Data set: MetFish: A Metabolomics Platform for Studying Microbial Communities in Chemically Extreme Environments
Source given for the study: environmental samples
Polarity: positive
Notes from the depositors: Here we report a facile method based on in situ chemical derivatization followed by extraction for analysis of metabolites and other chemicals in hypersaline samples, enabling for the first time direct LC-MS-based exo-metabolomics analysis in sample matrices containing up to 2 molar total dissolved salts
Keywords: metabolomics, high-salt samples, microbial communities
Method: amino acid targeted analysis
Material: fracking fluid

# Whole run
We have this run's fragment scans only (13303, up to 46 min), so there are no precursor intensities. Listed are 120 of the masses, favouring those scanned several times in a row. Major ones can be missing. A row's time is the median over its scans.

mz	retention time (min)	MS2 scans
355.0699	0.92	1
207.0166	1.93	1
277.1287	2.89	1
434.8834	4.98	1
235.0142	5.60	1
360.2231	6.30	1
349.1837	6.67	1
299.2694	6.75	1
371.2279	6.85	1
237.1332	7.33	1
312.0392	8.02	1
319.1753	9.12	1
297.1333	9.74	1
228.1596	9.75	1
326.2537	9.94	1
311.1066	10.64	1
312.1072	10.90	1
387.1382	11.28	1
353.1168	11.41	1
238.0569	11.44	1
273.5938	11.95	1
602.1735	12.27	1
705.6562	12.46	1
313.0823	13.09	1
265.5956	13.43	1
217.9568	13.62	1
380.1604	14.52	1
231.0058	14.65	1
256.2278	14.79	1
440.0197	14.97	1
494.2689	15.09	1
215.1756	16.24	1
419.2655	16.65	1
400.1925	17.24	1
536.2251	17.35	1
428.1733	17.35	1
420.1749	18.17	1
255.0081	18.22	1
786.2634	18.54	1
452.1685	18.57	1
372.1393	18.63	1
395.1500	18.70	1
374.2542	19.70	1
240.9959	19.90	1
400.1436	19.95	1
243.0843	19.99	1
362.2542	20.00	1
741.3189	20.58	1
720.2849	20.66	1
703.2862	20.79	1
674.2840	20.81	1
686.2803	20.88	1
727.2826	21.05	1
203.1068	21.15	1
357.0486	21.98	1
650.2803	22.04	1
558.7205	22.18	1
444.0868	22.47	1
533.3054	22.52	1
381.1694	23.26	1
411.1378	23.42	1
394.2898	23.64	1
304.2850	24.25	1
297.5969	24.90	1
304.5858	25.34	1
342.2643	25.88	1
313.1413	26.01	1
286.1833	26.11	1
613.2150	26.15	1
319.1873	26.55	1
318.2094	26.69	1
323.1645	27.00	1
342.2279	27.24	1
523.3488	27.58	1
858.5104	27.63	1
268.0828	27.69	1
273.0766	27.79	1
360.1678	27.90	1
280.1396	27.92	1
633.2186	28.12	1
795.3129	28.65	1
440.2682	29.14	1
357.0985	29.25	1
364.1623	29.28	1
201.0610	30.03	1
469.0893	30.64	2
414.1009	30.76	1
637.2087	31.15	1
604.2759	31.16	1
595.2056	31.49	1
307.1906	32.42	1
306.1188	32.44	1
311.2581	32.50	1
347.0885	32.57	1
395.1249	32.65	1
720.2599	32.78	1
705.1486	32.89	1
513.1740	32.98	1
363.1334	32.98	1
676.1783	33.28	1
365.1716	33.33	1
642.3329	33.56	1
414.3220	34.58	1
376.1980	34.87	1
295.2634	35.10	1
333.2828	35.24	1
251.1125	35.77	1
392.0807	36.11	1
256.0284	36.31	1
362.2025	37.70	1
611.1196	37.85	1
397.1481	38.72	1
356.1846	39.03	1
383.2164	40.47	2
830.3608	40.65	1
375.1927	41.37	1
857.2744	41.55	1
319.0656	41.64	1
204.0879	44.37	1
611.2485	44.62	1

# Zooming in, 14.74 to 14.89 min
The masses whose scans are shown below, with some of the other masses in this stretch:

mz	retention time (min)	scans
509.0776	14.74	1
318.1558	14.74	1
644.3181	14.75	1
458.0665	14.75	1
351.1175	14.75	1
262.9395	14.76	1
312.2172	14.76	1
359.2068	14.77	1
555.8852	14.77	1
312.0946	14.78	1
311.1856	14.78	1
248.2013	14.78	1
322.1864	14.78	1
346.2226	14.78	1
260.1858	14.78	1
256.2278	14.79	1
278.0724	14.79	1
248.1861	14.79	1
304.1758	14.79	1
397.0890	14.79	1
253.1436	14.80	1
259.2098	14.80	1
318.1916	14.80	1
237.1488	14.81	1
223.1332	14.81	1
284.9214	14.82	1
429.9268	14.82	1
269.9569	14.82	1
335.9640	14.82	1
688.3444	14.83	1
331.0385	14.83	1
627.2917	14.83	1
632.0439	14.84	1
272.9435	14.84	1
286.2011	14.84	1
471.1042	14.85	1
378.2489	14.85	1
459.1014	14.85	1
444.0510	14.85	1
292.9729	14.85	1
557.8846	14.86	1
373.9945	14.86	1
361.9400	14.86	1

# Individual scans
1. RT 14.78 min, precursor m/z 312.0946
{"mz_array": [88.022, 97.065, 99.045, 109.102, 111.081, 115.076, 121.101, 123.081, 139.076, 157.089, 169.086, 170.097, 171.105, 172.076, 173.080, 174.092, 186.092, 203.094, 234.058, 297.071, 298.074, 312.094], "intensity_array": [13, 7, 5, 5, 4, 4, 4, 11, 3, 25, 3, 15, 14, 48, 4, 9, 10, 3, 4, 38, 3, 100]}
Low-mass fragments fit 121.101 C9H13+, 115.076 C6H11O2+, 111.081 C7H11O+, 109.102 C8H13+, 99.045 C5H7O2+, 97.065 C6H9O+.

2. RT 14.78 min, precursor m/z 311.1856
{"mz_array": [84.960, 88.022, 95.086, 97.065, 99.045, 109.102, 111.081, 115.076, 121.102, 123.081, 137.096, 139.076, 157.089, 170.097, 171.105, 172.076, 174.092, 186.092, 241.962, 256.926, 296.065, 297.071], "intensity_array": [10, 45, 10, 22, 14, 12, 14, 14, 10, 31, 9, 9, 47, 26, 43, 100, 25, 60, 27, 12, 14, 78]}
Low-mass fragments fit 123.081 C8H11O+, 121.102 C9H13+, 115.076 C6H11O2+, 111.081 C7H11O+, 109.102 C8H13+, 99.045 C5H7O2+, 97.065 C6H9O+, 95.086 C7H11+.

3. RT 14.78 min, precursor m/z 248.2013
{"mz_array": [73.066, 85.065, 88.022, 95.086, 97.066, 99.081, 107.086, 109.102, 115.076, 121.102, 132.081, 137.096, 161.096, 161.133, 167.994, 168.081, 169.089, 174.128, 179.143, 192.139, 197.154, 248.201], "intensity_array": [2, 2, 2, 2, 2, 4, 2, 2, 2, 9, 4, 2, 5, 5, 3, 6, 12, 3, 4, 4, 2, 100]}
Ion formula probably C16H26NO+. Confidence 0.59.
Peaks: 73.066 C4H9O+ loss of C12H17N; 85.065 C5H9O+ loss of C11H17N; 95.086 C7H11+ loss of C9H15NO; 97.066 C6H9O+ loss of C10H17N; 99.081 C6H11O+ loss of C10H15N; 107.086 C8H11+ loss of C8H15NO; 109.102 C8H13+ loss of C8H13NO; 121.102 C9H13+ loss of C7H13NO; 132.081 C9H10N+ loss of C7H16O; 137.096 C9H13O+ loss of C7H13N; 161.096 C11H13O+ loss of C5H13N; 161.133 C12H17+ loss of C4H9NO; 174.128 C12H16N+ loss of C4H10O; 179.143 C12H19O+ loss of C4H7N; 192.139 C12H18NO+ loss of C4H8; 248.201 C16H26NO+ (precursor)

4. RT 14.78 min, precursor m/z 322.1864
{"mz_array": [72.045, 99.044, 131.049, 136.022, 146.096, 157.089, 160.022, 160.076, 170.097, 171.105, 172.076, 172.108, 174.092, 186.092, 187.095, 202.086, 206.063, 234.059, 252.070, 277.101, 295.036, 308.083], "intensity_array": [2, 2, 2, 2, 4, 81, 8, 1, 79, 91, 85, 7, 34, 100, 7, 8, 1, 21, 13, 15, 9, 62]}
Ion formula probably C14H28NO7+. Confidence 0.66.
Peaks: 157.089 C11H11N+•; 172.076 C11H10NO+

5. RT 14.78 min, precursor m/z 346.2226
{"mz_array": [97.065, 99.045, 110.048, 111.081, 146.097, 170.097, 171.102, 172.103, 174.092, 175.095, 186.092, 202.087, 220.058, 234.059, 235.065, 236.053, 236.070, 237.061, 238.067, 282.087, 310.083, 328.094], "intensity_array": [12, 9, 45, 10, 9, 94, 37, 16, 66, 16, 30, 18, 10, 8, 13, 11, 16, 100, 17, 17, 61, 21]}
Ion formula probably C17H32NO6+. The call may need more than this one scan. Much of the strong signal is not assigned to this ion.

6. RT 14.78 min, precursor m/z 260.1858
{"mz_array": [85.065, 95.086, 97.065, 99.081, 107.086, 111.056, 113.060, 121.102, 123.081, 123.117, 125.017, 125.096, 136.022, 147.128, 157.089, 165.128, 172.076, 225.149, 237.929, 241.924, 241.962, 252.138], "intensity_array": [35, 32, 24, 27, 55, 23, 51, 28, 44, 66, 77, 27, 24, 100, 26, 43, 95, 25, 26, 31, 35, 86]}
Ion formula probably C13H26NO4+. Confidence 0.59.
Peaks: 85.065 C5H9O+ loss of C8H17NO3; 95.086 C7H11+ loss of C6H15NO4; 97.065 C6H9O+ loss of C7H17NO3; 99.081 C6H11O+ loss of C7H15NO3; 107.086 C8H11+; 113.060 C6H9O2+ loss of C7H17NO2; 121.102 C9H13+; 123.081 C8H11O+; 123.117 C9H15+ loss of C4H11NO4; 125.096 C8H13O+ loss of C5H13NO3; 165.128 C11H17O+; 225.149 C13H21O3+ loss of H2O + NH3

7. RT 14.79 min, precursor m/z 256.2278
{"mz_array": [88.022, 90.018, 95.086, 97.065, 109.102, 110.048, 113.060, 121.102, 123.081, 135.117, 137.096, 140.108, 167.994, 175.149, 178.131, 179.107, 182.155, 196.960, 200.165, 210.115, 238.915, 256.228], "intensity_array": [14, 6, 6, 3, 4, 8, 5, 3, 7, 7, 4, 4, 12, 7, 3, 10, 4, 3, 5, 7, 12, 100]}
Mass differences fit C4H8 to 200.165. Low-mass fragments fit 140.108 C8H14NO+, 113.060 C6H9O2+, 109.102 C8H13+, 97.065 C6H9O+, 95.086 C7H11+.

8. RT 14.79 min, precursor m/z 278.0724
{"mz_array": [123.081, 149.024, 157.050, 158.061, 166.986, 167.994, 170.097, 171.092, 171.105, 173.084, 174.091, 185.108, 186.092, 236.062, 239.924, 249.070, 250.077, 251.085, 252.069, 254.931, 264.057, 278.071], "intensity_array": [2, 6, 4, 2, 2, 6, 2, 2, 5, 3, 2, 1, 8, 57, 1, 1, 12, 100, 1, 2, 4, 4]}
Mass differences fit CO to 250.077, C2H2O to 236.062.

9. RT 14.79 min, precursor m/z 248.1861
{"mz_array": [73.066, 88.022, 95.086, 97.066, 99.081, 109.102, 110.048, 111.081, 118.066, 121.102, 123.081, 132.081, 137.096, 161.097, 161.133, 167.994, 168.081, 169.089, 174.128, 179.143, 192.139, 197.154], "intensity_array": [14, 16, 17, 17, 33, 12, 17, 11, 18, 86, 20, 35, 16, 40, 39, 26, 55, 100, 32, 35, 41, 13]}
Ion formula probably C12H26NO4+. Another ion of the same compound would help confirm this.

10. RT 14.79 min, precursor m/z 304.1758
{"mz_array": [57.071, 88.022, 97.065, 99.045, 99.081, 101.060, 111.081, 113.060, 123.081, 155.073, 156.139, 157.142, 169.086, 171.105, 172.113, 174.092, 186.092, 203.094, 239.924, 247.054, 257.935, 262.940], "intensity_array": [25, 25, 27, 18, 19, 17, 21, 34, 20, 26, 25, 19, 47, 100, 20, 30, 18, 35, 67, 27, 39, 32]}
Ion formula probably C14H26NO6+. Confidence 0.62.
Peaks: 57.071 C4H9+; 97.065 C6H9O+; 99.045 C5H7O2+; 99.081 C6H11O+; 101.060 C5H9O2+; 111.081 C7H11O+ loss of C7H15NO5; 113.060 C6H9O2+ loss of C8H17NO4; 123.081 C8H11O+ loss of C6H15NO5; 155.073 C11H9N+•; 156.139 C9H18NO+ loss of C5H8O5; 169.086 C9H13O3+ loss of C5H13NO3; 172.113 C12H14N+; 186.092 C12H12NO+; 203.094 C12H13NO2+•
Ranked candidates for C14H22O6 [M+NH4]+: C=CCOC1OC(C)C(OC(C)=O)C2OC(C)(C)OC12: 10%; C=CCOC1OC(C)C2OC(C)(C)OC2C1OC(C)=O: 9%; other: 81%

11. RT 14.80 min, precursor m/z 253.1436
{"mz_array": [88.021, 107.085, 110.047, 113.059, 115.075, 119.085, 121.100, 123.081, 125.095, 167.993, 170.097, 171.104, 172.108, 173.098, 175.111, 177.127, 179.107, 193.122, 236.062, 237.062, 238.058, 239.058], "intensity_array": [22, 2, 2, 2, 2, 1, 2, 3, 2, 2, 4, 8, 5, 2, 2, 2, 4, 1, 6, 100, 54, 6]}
Ion formula probably C14H21O4+. The call may need more than this one scan.

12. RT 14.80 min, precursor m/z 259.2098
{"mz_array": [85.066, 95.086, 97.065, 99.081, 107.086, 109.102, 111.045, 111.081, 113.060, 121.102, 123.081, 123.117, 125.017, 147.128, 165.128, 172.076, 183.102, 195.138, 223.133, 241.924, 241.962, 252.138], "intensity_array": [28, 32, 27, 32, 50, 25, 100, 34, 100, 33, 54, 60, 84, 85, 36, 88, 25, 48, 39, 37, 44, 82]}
Low-mass fragments fit 99.081 C6H11O+, 85.066 C5H9O+.

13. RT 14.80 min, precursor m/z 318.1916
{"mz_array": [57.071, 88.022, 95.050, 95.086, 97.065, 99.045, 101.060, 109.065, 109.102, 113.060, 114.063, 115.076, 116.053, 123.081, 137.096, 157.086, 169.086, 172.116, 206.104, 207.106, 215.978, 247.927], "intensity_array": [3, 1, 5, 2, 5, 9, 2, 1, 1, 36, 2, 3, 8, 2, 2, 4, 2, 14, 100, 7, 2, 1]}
Ion formula probably C15H28NO6+. Another ion of the same compound would help confirm this. Confidence 0.77.
Peaks: 95.050 C6H7O+; 97.065 C6H9O+; 99.045 C5H7O2+; 113.060 C6H9O2+; 206.104 C8H16NO5+ loss of C7H12O

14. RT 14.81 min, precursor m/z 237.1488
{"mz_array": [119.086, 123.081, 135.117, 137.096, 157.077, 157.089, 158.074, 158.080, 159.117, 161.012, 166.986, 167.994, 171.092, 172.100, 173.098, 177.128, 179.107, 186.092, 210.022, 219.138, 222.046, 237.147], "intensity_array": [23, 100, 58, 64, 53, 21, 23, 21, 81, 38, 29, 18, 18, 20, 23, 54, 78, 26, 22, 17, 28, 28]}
The ion is C14H21O3+. Confidence 0.99.
Peaks: 119.086 C9H11+ loss of C5H10O3; 123.081 C8H11O+ loss of C6H10O2; 135.117 C10H15+ loss of C4H6O3; 137.096 C9H13O+ loss of C5H8O2; 158.074 C11H10O+•; 159.117 C12H15+ loss of C2H6O3; 173.098 C12H13O+; 177.128 C12H17O+ loss of C2H4O2; 179.107 C11H15O2+ loss of C3H6O; 237.147 C14H21O3+ (precursor)

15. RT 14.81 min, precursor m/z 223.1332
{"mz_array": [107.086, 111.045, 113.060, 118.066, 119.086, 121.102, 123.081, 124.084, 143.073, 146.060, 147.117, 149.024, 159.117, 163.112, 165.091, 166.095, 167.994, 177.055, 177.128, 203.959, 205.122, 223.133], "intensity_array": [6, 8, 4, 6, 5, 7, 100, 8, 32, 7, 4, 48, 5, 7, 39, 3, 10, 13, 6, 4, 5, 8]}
The ion is C13H19O3+. Confidence 1.00.
Peaks: 107.086 C8H11+ loss of C5H8O3; 111.045 C6H7O2+ loss of C7H12O; 119.086 C9H11+ loss of C4H8O3; 121.102 C9H13+ loss of C4H6O3; 123.081 C8H11O+ loss of C5H8O2; 147.117 C11H15+ loss of C2H4O3; 159.117 C12H15+ loss of CH2O2 + H2O; 163.112 C11H15O+ loss of C2H4O2; 165.091 C10H13O2+ loss of C3H6O; 177.128 C12H17O+ loss of CH2O2; 223.133 C13H19O3+ (precursor)

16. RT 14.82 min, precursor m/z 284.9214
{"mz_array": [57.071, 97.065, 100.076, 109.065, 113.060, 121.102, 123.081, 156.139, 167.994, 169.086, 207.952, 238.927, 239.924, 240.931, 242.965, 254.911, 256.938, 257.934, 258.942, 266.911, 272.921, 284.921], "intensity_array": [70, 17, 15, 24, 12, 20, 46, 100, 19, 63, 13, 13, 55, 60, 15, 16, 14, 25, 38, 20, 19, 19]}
Mass differences fit CH2O to 254.911. Low-mass fragments fit 57.071 C4H9+.

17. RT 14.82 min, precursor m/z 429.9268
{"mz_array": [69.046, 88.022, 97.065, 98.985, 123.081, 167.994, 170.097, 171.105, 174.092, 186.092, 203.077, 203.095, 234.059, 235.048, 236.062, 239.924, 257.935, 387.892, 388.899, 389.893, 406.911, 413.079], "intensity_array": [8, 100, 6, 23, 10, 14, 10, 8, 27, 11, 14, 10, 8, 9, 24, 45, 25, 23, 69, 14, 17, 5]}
Low-mass fragments fit 123.081 C8H11O+, 97.065 C6H9O+, 69.046 C3H5N2+.

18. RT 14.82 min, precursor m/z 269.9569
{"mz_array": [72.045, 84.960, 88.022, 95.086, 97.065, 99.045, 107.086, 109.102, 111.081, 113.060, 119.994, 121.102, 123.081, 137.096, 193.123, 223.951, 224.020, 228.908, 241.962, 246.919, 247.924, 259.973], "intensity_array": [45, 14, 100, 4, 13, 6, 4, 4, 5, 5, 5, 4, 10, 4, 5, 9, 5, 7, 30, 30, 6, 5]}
Mass differences fit CO to 241.962.

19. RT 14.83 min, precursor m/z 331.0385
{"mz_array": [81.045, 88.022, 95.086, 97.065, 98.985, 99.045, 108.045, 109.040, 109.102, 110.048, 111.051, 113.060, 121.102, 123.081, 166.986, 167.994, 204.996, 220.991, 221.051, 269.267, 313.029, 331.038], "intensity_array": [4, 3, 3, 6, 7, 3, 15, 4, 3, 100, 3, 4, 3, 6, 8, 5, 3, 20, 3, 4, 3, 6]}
Tentative formulas, best first: C15H11N2O5S+ 0.84. If right, neutral C15H10N2O5S, [M+H]+. Assuming C15H11N2O5S+: peaks explained: 108.045 C6H6NO+, 81.045 C4H5N2+.

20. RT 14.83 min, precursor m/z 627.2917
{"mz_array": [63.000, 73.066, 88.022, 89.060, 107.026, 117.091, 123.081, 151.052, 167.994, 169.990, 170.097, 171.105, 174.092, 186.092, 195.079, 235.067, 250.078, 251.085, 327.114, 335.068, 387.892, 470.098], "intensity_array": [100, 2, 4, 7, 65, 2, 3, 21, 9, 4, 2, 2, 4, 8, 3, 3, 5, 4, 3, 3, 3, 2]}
Ion formula probably C26H53Cl2O12+. Confidence 0.57.
Peaks: 63.000 C2H4Cl+; 89.060 C4H9O2+; 107.026 C4H8ClO+; 151.052 C6H12ClO2+
Ranked candidates for C26H52Cl2O12 [M+H]+: ClCCOCCOCCOCCOCCOCCOCCOCCOCCOCCOCCOCCOCCCl: 32%; other: 68%

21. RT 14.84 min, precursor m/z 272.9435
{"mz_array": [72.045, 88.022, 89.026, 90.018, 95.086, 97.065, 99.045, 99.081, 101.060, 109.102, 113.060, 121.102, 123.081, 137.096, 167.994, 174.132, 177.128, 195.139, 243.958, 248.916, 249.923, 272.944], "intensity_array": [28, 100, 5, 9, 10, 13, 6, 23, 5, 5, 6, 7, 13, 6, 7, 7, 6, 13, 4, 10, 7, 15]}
Low-mass fragments fit 72.045 C3H6NO+.

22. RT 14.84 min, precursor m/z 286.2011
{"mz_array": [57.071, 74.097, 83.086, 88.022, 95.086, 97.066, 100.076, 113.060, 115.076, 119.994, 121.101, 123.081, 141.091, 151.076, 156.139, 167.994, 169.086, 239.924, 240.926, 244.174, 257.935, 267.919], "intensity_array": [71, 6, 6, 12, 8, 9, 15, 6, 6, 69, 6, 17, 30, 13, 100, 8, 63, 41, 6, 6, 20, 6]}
The ion is C15H28NO4+. Confidence 0.95.
Peaks: 57.071 C4H9+; 83.086 C6H11+; 95.086 C7H11+ loss of C8H17NO4; 97.066 C6H9O+ loss of C9H19NO3; 113.060 C6H9O2+ loss of C9H19NO2; 115.076 C6H11O2+ loss of C9H17NO2; 121.101 C9H13+ loss of C6H15NO4; 123.081 C8H11O+ loss of C7H17NO3; 141.091 C8H13O2+ loss of C7H15NO2; 151.076 C9H11O2+; 156.139 C9H18NO+ loss of C6H10O3; 169.086 C9H13O3+ loss of C6H15NO

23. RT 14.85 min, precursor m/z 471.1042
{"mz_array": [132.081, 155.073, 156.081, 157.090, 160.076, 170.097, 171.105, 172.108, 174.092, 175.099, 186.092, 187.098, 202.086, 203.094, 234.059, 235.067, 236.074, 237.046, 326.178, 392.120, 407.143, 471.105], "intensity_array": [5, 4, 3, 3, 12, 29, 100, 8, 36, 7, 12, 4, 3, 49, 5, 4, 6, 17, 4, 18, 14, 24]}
Low-mass fragments fit 132.081 C9H10N+. Tentative formulas, best first: C14H25N4O10P2+ 0.40.

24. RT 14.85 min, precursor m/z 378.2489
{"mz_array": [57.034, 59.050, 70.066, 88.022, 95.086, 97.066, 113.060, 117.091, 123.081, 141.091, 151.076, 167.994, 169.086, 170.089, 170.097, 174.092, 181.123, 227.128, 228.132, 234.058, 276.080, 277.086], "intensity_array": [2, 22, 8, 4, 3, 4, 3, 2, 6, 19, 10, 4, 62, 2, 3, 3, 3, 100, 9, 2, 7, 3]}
Likely formula C18H32O7 ([M+NH4]+, ion C18H36NO7+). Confidence 0.73.
Peaks: 59.050 C3H7O+; 123.081 C8H11O+; 141.091 C8H13O2+; 151.076 C9H11O2+; 169.086 C9H13O3+

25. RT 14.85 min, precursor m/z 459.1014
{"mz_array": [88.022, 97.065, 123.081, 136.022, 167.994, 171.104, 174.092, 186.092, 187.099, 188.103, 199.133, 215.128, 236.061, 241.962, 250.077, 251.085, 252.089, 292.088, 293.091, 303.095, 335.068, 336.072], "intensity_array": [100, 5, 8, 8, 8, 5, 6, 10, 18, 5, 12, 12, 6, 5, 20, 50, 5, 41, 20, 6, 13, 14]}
Low-mass fragments fit 123.081 C8H11O+, 97.065 C6H9O+.

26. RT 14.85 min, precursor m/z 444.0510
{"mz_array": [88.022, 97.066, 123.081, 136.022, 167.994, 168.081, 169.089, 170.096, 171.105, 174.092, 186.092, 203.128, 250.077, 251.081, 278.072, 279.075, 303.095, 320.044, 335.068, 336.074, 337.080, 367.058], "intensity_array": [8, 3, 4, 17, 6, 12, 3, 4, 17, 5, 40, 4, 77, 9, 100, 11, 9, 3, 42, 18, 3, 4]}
Tentative formulas, best first: C18H19ClNO8S+ 0.19; C14H19N3NaO8S2+ 0.08.

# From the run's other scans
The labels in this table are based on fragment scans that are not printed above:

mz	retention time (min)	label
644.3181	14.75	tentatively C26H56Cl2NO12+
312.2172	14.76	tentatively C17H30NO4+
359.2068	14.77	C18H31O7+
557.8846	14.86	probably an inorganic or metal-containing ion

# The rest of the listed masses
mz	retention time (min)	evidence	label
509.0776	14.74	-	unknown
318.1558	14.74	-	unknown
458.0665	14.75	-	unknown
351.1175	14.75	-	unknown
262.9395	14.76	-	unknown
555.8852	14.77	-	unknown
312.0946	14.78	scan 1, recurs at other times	unknown (perhaps background, or a peak's tail)
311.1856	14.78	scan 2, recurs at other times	unknown (perhaps background, or a peak's tail)
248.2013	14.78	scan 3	tentatively C16H26NO+
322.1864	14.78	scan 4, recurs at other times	tentatively C14H28NO7+ (perhaps background, or a peak's tail)
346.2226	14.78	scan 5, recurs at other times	tentatively C17H32NO6+ (the spectrum may be mixed) (perhaps background, or a peak's tail)
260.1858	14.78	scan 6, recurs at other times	tentatively C13H26NO4+ (perhaps background, or a peak's tail)
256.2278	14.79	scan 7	unknown
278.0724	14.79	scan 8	unknown
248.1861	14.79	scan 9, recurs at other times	tentatively C12H26NO4+ (perhaps background, or a peak's tail)
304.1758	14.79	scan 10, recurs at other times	tentatively C14H26NO6+ (perhaps background, or a peak's tail)
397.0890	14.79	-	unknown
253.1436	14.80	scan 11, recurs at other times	tentatively C14H21O4+ (perhaps background, or a peak's tail)
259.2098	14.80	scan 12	unknown
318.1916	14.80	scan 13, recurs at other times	tentatively C15H28NO6+ (perhaps background, or a peak's tail)
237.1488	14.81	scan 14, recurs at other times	C14H21O3+ (perhaps background, or a peak's tail)
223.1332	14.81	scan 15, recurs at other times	C13H19O3+ (perhaps background, or a peak's tail)
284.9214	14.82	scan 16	unknown
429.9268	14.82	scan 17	unknown
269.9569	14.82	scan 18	unknown
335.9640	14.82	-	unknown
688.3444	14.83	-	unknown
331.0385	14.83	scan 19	unknown
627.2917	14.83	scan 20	tentatively C26H53Cl2O12+
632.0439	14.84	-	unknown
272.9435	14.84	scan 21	unknown
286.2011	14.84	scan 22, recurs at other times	C15H28NO4+ (perhaps background, or a peak's tail)
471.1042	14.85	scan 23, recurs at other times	unknown (perhaps background, or a peak's tail)
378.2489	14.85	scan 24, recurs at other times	probably C18H32O7 [M+NH4]+ (perhaps background, or a peak's tail)
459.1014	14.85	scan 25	unknown
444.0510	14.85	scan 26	unknown
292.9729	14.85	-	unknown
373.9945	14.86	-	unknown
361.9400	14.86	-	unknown